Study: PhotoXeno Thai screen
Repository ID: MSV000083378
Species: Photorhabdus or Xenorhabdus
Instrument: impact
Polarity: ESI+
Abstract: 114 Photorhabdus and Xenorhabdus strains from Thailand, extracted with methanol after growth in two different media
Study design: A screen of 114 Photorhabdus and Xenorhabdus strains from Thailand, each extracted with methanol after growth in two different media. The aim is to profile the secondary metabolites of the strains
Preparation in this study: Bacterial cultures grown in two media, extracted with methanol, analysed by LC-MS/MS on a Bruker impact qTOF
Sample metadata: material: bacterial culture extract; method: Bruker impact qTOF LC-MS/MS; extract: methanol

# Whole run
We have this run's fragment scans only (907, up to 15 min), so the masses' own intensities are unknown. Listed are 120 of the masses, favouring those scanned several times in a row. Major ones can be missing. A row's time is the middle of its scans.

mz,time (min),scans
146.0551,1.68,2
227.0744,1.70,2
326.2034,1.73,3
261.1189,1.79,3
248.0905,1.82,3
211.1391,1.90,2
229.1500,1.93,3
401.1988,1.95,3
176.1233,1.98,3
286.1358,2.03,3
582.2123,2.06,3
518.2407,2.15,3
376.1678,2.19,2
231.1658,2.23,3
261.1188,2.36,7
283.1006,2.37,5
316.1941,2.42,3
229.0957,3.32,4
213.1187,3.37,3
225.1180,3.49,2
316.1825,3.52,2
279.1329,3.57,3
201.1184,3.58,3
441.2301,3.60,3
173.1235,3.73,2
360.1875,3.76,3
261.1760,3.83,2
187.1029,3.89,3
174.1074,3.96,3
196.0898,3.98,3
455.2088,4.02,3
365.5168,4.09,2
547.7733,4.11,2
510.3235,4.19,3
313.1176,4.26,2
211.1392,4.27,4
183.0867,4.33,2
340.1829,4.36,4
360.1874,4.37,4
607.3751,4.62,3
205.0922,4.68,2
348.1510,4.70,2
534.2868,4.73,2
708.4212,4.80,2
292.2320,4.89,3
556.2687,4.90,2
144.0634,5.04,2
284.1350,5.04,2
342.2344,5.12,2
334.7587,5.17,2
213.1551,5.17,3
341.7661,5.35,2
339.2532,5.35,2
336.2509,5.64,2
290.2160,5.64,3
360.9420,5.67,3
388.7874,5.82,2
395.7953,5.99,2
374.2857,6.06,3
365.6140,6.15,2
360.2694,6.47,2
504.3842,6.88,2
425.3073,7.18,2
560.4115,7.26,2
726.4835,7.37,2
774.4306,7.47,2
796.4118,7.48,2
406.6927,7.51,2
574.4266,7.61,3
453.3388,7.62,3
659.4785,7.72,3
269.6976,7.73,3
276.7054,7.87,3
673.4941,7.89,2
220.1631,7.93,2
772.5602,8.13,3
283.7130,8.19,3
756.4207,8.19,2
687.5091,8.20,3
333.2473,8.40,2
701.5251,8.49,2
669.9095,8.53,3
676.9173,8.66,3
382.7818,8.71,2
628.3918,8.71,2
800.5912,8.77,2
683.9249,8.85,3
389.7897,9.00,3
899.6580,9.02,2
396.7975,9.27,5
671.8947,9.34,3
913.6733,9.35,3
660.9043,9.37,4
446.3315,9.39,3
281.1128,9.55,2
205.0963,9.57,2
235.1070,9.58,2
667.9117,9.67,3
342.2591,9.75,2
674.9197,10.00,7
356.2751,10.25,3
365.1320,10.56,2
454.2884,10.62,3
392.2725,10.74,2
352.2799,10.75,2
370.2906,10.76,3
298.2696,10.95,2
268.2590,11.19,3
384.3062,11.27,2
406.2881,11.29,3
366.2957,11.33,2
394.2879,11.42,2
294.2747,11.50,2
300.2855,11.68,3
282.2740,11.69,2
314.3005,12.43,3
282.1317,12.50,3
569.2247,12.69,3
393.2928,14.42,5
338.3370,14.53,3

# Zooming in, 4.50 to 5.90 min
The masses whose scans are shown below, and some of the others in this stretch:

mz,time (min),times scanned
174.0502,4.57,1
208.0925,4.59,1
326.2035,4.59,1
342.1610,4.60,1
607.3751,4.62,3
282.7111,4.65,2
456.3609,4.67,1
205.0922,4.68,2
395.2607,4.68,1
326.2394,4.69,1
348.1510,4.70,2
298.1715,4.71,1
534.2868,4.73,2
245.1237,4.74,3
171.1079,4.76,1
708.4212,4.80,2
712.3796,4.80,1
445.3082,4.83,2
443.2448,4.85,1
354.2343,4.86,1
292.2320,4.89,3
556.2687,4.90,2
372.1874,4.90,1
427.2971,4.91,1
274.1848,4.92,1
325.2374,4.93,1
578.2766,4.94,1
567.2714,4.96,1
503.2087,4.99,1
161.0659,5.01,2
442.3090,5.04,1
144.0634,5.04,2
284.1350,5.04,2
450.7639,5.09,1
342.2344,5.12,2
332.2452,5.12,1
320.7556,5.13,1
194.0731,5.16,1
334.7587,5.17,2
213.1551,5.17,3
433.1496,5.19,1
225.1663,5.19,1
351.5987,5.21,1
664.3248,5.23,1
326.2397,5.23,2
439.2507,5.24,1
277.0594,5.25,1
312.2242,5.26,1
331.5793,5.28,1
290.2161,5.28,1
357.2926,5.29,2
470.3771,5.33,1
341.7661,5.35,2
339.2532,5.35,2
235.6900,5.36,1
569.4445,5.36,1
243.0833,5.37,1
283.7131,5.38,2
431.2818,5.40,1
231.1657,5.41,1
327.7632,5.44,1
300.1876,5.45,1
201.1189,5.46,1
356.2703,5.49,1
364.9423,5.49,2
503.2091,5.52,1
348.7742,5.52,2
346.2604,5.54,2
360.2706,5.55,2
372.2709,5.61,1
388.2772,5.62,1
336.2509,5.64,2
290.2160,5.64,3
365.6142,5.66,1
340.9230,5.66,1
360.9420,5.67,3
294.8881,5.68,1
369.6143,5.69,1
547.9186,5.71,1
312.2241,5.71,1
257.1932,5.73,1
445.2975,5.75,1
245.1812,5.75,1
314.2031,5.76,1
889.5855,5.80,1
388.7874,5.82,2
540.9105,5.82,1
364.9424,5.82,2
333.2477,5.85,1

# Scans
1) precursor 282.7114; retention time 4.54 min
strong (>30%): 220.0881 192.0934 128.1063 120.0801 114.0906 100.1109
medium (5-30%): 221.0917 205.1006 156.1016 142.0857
No confident match or formula.

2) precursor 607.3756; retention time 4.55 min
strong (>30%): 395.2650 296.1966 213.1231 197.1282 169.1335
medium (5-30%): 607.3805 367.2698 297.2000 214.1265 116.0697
Tentatively CC(C)C(NC(=O)C1CCCN1)C(=O)NC(C(=O)NC(C(=O)N1CCCC1C(=O)N1CCCC1C(=O)O)C(C)C)C(C)C or a related isomer (C30H50N6O7, [M+H]+). Class: Polypeptides.
Fragment ions:
  116.0697 = C5H10NO2+
  169.1335 = C9H17N2O+
  197.1282 = C10H17N2O2+
  213.1231 = C10H17N2O3+
  607.3805 = precursor

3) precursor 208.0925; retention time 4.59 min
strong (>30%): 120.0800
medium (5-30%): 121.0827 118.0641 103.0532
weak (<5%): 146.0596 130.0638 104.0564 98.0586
[M+H]+ of C11H13NO3, probably N-acetylphenylalanine, CC(=O)NC(Cc1ccccc1)C(=O)O. Class: Carboxylic acids and derivatives.
Chance of each structure for C11H13NO3 [M+H]+:
  N-acetylphenylalanine, CC(=O)NC(Cc1ccccc1)C(=O)O, p=89%
  none of these, p=11%
Fragment ions:
  103.0532 = C8H7+
  118.0641 = C8H8N+
  120.0800 = C8H10N+ phenylalanine immonium

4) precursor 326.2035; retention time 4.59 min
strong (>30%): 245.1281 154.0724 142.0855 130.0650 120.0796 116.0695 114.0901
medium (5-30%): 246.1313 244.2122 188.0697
Formula candidates: C16H28N3O4+, score 0.14. Small ions: 116.0695 C5H10NO2+.

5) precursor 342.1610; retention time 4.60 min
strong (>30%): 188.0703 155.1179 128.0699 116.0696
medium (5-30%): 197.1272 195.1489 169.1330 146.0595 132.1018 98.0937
Small ions: 116.0696 C5H10NO2+.

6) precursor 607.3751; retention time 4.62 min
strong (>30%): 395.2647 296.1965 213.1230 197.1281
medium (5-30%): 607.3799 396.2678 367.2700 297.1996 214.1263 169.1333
Tentatively CC(C)C(NC(=O)C1CCCN1)C(=O)NC(C(=O)NC(C(=O)N1CCCC1C(=O)N1CCCC1C(=O)O)C(C)C)C(C)C or a related isomer (C30H50N6O7, [M+H]+).
Fragment ions:
  169.1333 = C9H17N2O+
  197.1281 = C10H17N2O2+
  213.1230 = C10H17N2O3+
  607.3799 = precursor

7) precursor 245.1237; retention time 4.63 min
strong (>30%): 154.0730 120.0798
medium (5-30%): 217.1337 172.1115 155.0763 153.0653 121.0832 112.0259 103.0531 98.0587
Likely cyclo(L-Phe-D-Pro), O=C1NC(Cc2ccccc2)C(=O)N2CCCC12 or a close isomer (C14H16N2O2, [M+H]+). Class: Carboxylic acids and derivatives.
Fragment ions:
  98.0587 = C5H8NO+
  103.0531 = C8H7+
  120.0798 = C8H10N+
  153.0653 = C7H9N2O2+
  172.1115 = C12H14N+
  217.1337 = C13H17N2O+

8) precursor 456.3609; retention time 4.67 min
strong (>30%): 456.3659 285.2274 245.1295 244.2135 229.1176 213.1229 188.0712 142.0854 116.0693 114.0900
Small ions: 116.0693 C5H10NO2+.

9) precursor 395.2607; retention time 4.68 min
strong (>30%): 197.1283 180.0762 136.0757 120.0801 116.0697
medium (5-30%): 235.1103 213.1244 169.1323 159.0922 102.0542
Small ions: 116.0697 C5H10NO2+, 102.0542 C4H8NO2+.

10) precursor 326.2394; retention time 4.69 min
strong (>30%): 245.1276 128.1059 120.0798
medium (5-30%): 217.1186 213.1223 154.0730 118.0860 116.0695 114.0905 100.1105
Small ions: 118.0860 C5H12NO2+, 116.0695 C5H10NO2+, 100.1105 C6H14N+.

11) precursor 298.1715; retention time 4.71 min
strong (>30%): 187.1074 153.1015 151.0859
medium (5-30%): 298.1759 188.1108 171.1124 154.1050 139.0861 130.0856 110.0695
Formula candidates: C14H24N3O4+, score 0.19.

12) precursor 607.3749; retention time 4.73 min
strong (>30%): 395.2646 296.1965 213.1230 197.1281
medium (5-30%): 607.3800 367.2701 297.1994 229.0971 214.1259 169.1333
Tentatively CC(C)C(NC(=O)C1CCCN1)C(=O)NC(C(=O)NC(C(=O)N1CCCC1C(=O)N1CCCC1C(=O)O)C(C)C)C(C)C or a related isomer (C30H50N6O7, [M+H]+). Class: Polypeptides.
Fragment ions:
  169.1333 = C9H17N2O+
  197.1281 = C10H17N2O2+
  213.1230 = C10H17N2O3+
  607.3800 = precursor

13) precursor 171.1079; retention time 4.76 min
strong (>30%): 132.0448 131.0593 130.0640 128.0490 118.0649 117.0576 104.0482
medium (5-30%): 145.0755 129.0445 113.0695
No confident match or formula.

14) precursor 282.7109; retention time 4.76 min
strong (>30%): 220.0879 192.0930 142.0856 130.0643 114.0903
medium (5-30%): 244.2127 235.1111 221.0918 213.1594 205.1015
No annotation.

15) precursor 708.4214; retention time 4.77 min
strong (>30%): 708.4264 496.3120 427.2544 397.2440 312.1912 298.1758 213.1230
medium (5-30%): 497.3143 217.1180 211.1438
Likely CC(C)C(NC(=O)C(NC(=O)C1CCCN1C(=O)C(N)C(C)O)C(C)C)C(=O)NC(C(=O)N1CCCC1C(=O)N1CCCC1C(=O)O)C(C)C or a close isomer (C34H57N7O9, [M+H]+). Class: Polypeptides.
Fragment ions:
  211.1438 = C11H19N2O2+
  213.1230 = C10H17N2O3+
  708.4264 = precursor

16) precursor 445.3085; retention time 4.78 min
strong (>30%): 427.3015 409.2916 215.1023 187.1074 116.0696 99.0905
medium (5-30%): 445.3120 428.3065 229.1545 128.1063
Best ion formula, uncertain: C20H41N6O5+. Another ion of the same compound would help confirm this.
Fragment ions:
  99.0905 = C5H11N2+
  116.0696 = C5H10NO2+
  128.1063 = C7H14NO+
  187.1074 = C8H15N2O3+
  229.1545 = C11H21N2O3+
  409.2916 = C20H37N6O3+
  427.3015 = C20H39N6O4+
  445.3120 = precursor

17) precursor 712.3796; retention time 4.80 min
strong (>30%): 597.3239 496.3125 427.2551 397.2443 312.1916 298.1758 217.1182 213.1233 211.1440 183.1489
C32H54N7O11+; most likely C32H53N7O11 as [M+H]+. No structure assigned.
Fragment ions:
  183.1489 = C10H19N2O+
  211.1440 = C11H19N2O2+
  213.1233 = C10H17N2O3+

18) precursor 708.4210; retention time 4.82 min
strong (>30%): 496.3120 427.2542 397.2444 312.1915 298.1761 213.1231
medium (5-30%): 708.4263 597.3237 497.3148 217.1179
Likely CC(C)C(NC(=O)C(NC(=O)C1CCCN1C(=O)C(N)C(C)O)C(C)C)C(=O)NC(C(=O)N1CCCC1C(=O)N1CCCC1C(=O)O)C(C)C or a close isomer (C34H57N7O9, [M+H]+). Class: Polypeptides.
Fragment ions:
  213.1231 = C10H17N2O3+
  708.4263 = precursor

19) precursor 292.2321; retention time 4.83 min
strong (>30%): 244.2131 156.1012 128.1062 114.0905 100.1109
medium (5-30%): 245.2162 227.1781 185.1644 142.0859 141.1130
Small ions: 100.1109 C6H14N+.

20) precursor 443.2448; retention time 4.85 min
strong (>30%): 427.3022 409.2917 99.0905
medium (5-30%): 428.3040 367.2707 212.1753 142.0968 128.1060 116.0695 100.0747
Small ions: 116.0695 C5H10NO2+, 99.0905 C5H11N2+.

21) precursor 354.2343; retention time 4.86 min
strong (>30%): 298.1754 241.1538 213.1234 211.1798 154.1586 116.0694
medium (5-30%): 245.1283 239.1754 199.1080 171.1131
Small ions: 154.1586 C10H20N+, 116.0694 C5H10NO2+.

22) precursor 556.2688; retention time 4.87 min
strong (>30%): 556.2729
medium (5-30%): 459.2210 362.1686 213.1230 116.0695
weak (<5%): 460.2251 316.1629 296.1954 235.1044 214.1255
C26H39N5NaO7+; most likely C26H39N5O7 as [M+Na]+. No structure assigned.
Fragment ions:
  116.0695 = C5H10NO2+
  556.2729 = precursor

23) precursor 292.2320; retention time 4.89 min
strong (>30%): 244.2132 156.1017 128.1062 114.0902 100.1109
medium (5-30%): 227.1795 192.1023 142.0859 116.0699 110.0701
Small ions: 100.1109 C6H14N+.

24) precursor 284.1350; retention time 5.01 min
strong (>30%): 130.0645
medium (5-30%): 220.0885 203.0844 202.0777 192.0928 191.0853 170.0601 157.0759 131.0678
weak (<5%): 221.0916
Probably not a sample metabolite as such: calcium adduct ion, CaC10H25N2O3Na+.

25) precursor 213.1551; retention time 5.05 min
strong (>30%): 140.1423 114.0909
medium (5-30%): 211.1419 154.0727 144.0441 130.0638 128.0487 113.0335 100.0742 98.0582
Small ions: 140.1423 C9H18N+.

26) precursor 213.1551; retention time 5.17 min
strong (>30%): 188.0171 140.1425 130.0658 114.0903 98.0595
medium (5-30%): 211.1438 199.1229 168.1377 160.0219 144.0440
Small ions: 140.1425 C9H18N+.

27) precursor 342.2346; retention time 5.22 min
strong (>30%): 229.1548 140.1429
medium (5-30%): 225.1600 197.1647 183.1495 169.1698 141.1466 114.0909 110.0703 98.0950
Best ion formula, uncertain: C17H32N3O4+.
Fragment ions:
  98.0950 = C6H12N+
  110.0703 = C5H8N3+
  114.0909 = C6H12NO+
  140.1429 = C9H18N+
  169.1698 = C10H21N2+
  183.1495 = C10H19N2O+
  197.1647 = C11H21N2O+
  225.1600 = C12H21N2O2+

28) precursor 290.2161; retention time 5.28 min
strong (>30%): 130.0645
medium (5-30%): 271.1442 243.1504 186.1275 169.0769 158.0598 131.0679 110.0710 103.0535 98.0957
Small ions: 98.0957 C6H12N+.

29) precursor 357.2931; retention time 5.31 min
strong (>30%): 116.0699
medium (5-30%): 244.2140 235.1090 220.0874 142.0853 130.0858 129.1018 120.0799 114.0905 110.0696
Small ions: 116.0699 C5H10NO2+.

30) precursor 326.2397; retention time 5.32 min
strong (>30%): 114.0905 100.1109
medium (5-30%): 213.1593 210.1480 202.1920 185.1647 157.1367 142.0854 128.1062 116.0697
Formula candidates: C17H32N3O3+, score 0.09. Small ions: 116.0697 C5H10NO2+, 100.1109 C6H14N+.

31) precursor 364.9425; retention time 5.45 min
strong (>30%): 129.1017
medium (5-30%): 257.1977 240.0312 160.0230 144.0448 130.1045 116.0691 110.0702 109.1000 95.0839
Small ions: 116.0691 C5H10NO2+.

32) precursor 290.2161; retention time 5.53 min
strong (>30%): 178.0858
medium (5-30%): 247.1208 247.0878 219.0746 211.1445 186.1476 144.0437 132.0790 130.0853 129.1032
Unknown.

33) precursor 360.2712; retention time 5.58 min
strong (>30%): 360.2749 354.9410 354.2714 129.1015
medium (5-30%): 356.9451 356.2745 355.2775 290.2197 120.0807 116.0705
Small ions: 116.0705 C5H10NO2+.

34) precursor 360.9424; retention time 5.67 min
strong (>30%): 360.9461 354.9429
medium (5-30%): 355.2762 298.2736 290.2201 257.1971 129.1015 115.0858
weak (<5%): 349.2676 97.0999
Small ions: 115.0858 C5H11N2O+, 97.0999 C7H13+.

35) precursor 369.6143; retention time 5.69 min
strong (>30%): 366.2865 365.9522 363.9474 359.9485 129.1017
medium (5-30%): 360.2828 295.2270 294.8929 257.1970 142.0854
No confident match or formula.

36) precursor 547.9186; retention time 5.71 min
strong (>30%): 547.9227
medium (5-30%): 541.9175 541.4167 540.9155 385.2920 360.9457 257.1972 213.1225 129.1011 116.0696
Small ions: 116.0696 C5H10NO2+.

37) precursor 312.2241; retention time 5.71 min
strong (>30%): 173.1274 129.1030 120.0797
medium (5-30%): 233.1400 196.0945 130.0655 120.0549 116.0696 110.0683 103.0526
Small ions: 116.0696 C5H10NO2+.

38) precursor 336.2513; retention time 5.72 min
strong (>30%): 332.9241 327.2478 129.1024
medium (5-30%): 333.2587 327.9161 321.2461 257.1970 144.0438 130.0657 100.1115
Best ion formula, uncertain: C20H34NO3+. A better scan would help confirm this. Much of the strong signal is not assigned to this ion.

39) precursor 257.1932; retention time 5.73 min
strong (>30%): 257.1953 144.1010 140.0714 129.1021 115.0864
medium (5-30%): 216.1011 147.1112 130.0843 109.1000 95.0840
The ion at 129.1021 would be the monomer if this is a proton-bound dimer.

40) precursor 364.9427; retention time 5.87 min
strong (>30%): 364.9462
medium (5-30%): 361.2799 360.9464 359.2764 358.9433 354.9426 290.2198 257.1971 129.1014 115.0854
Small ions: 115.0854 C5H11N2O+.

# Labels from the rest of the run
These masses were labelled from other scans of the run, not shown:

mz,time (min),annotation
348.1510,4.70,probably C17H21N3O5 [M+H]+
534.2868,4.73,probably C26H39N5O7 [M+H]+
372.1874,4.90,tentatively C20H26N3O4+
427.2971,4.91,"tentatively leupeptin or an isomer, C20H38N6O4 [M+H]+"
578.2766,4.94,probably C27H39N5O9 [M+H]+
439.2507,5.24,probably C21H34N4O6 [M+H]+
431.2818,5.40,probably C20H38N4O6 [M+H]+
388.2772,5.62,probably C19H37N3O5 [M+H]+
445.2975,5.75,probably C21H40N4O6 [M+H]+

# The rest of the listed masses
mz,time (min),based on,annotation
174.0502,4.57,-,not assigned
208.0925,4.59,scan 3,"likely N-acetylphenylalanine, C11H13NO3 [M+H]+"
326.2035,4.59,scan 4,not assigned
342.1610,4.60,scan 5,not assigned
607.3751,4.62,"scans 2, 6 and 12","tentatively CC(C)C(NC(=O)C1CCCN1)C(=O)NC(C(=O)NC(C(=O)N1CCCC1C(=O)N1CCCC1C(=O)O)C(C)C)C(C)C or an isomer, C30H50N6O7 [M+H]+"
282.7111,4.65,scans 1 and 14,not assigned
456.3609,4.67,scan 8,not assigned
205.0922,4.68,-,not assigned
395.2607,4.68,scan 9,not assigned
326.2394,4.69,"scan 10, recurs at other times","not assigned (perhaps background, or a peak's tail)"
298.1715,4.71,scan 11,not assigned
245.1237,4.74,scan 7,"likely cyclo(L-Phe-D-Pro) or an isomer, C14H16N2O2 [M+H]+"
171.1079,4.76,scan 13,not assigned
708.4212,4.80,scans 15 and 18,"likely CC(C)C(NC(=O)C(NC(=O)C1CCCN1C(=O)C(N)C(C)O)C(C)C)C(=O)NC(C(=O)N1CCCC1C(=O)N1CCCC1C(=O)O)C(C)C or an isomer, C34H57N7O9 [M+H]+"
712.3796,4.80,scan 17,probably C32H53N7O11 [M+H]+
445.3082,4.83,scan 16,tentatively C20H41N6O5+
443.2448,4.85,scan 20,not assigned
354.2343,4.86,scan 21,not assigned
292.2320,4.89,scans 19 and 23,not assigned
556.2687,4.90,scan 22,probably C26H39N5O7 [M+Na]+
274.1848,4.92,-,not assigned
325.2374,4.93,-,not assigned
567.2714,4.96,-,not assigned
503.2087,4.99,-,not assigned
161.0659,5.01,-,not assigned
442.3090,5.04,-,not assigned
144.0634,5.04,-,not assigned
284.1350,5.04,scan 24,probably a calcium adduct ion
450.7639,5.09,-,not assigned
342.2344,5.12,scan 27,tentatively C17H32N3O4+
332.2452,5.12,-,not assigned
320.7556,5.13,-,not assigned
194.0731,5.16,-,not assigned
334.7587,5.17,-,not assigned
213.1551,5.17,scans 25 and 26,not assigned
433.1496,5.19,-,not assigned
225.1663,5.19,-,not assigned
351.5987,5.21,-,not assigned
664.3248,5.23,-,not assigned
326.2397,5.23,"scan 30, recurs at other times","not assigned (perhaps background, or a peak's tail)"
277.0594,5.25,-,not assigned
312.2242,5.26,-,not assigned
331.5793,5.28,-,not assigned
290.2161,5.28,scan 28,not assigned
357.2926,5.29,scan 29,not assigned
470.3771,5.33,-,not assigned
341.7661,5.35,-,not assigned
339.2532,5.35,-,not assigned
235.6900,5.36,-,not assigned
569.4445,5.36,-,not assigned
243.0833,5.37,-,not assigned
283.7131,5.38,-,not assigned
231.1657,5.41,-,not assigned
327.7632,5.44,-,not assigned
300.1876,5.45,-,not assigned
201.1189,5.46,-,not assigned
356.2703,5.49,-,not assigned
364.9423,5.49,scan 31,not assigned
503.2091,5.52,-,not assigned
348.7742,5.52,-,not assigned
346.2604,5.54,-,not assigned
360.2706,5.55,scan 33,not assigned
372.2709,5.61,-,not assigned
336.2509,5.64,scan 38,tentatively C20H34NO3+ (the spectrum may be mixed)
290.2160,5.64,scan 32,not assigned
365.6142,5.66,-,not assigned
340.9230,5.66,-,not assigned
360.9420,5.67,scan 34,not assigned
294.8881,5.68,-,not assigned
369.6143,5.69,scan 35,not assigned
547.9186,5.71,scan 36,not assigned
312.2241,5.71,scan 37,not assigned
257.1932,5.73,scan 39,not assigned
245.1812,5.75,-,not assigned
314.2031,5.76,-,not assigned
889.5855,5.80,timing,probably [2M+H]+ of the molecule that gives 445.2975 (C21H40N4O6)
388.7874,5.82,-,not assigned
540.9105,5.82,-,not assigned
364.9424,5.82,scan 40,not assigned
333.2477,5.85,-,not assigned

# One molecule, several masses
- At 5.75 min, 2 masses probably come from one molecule, C21H40N4O6: 445.2975 [M+H]+ and 889.5855 [2M+H]+.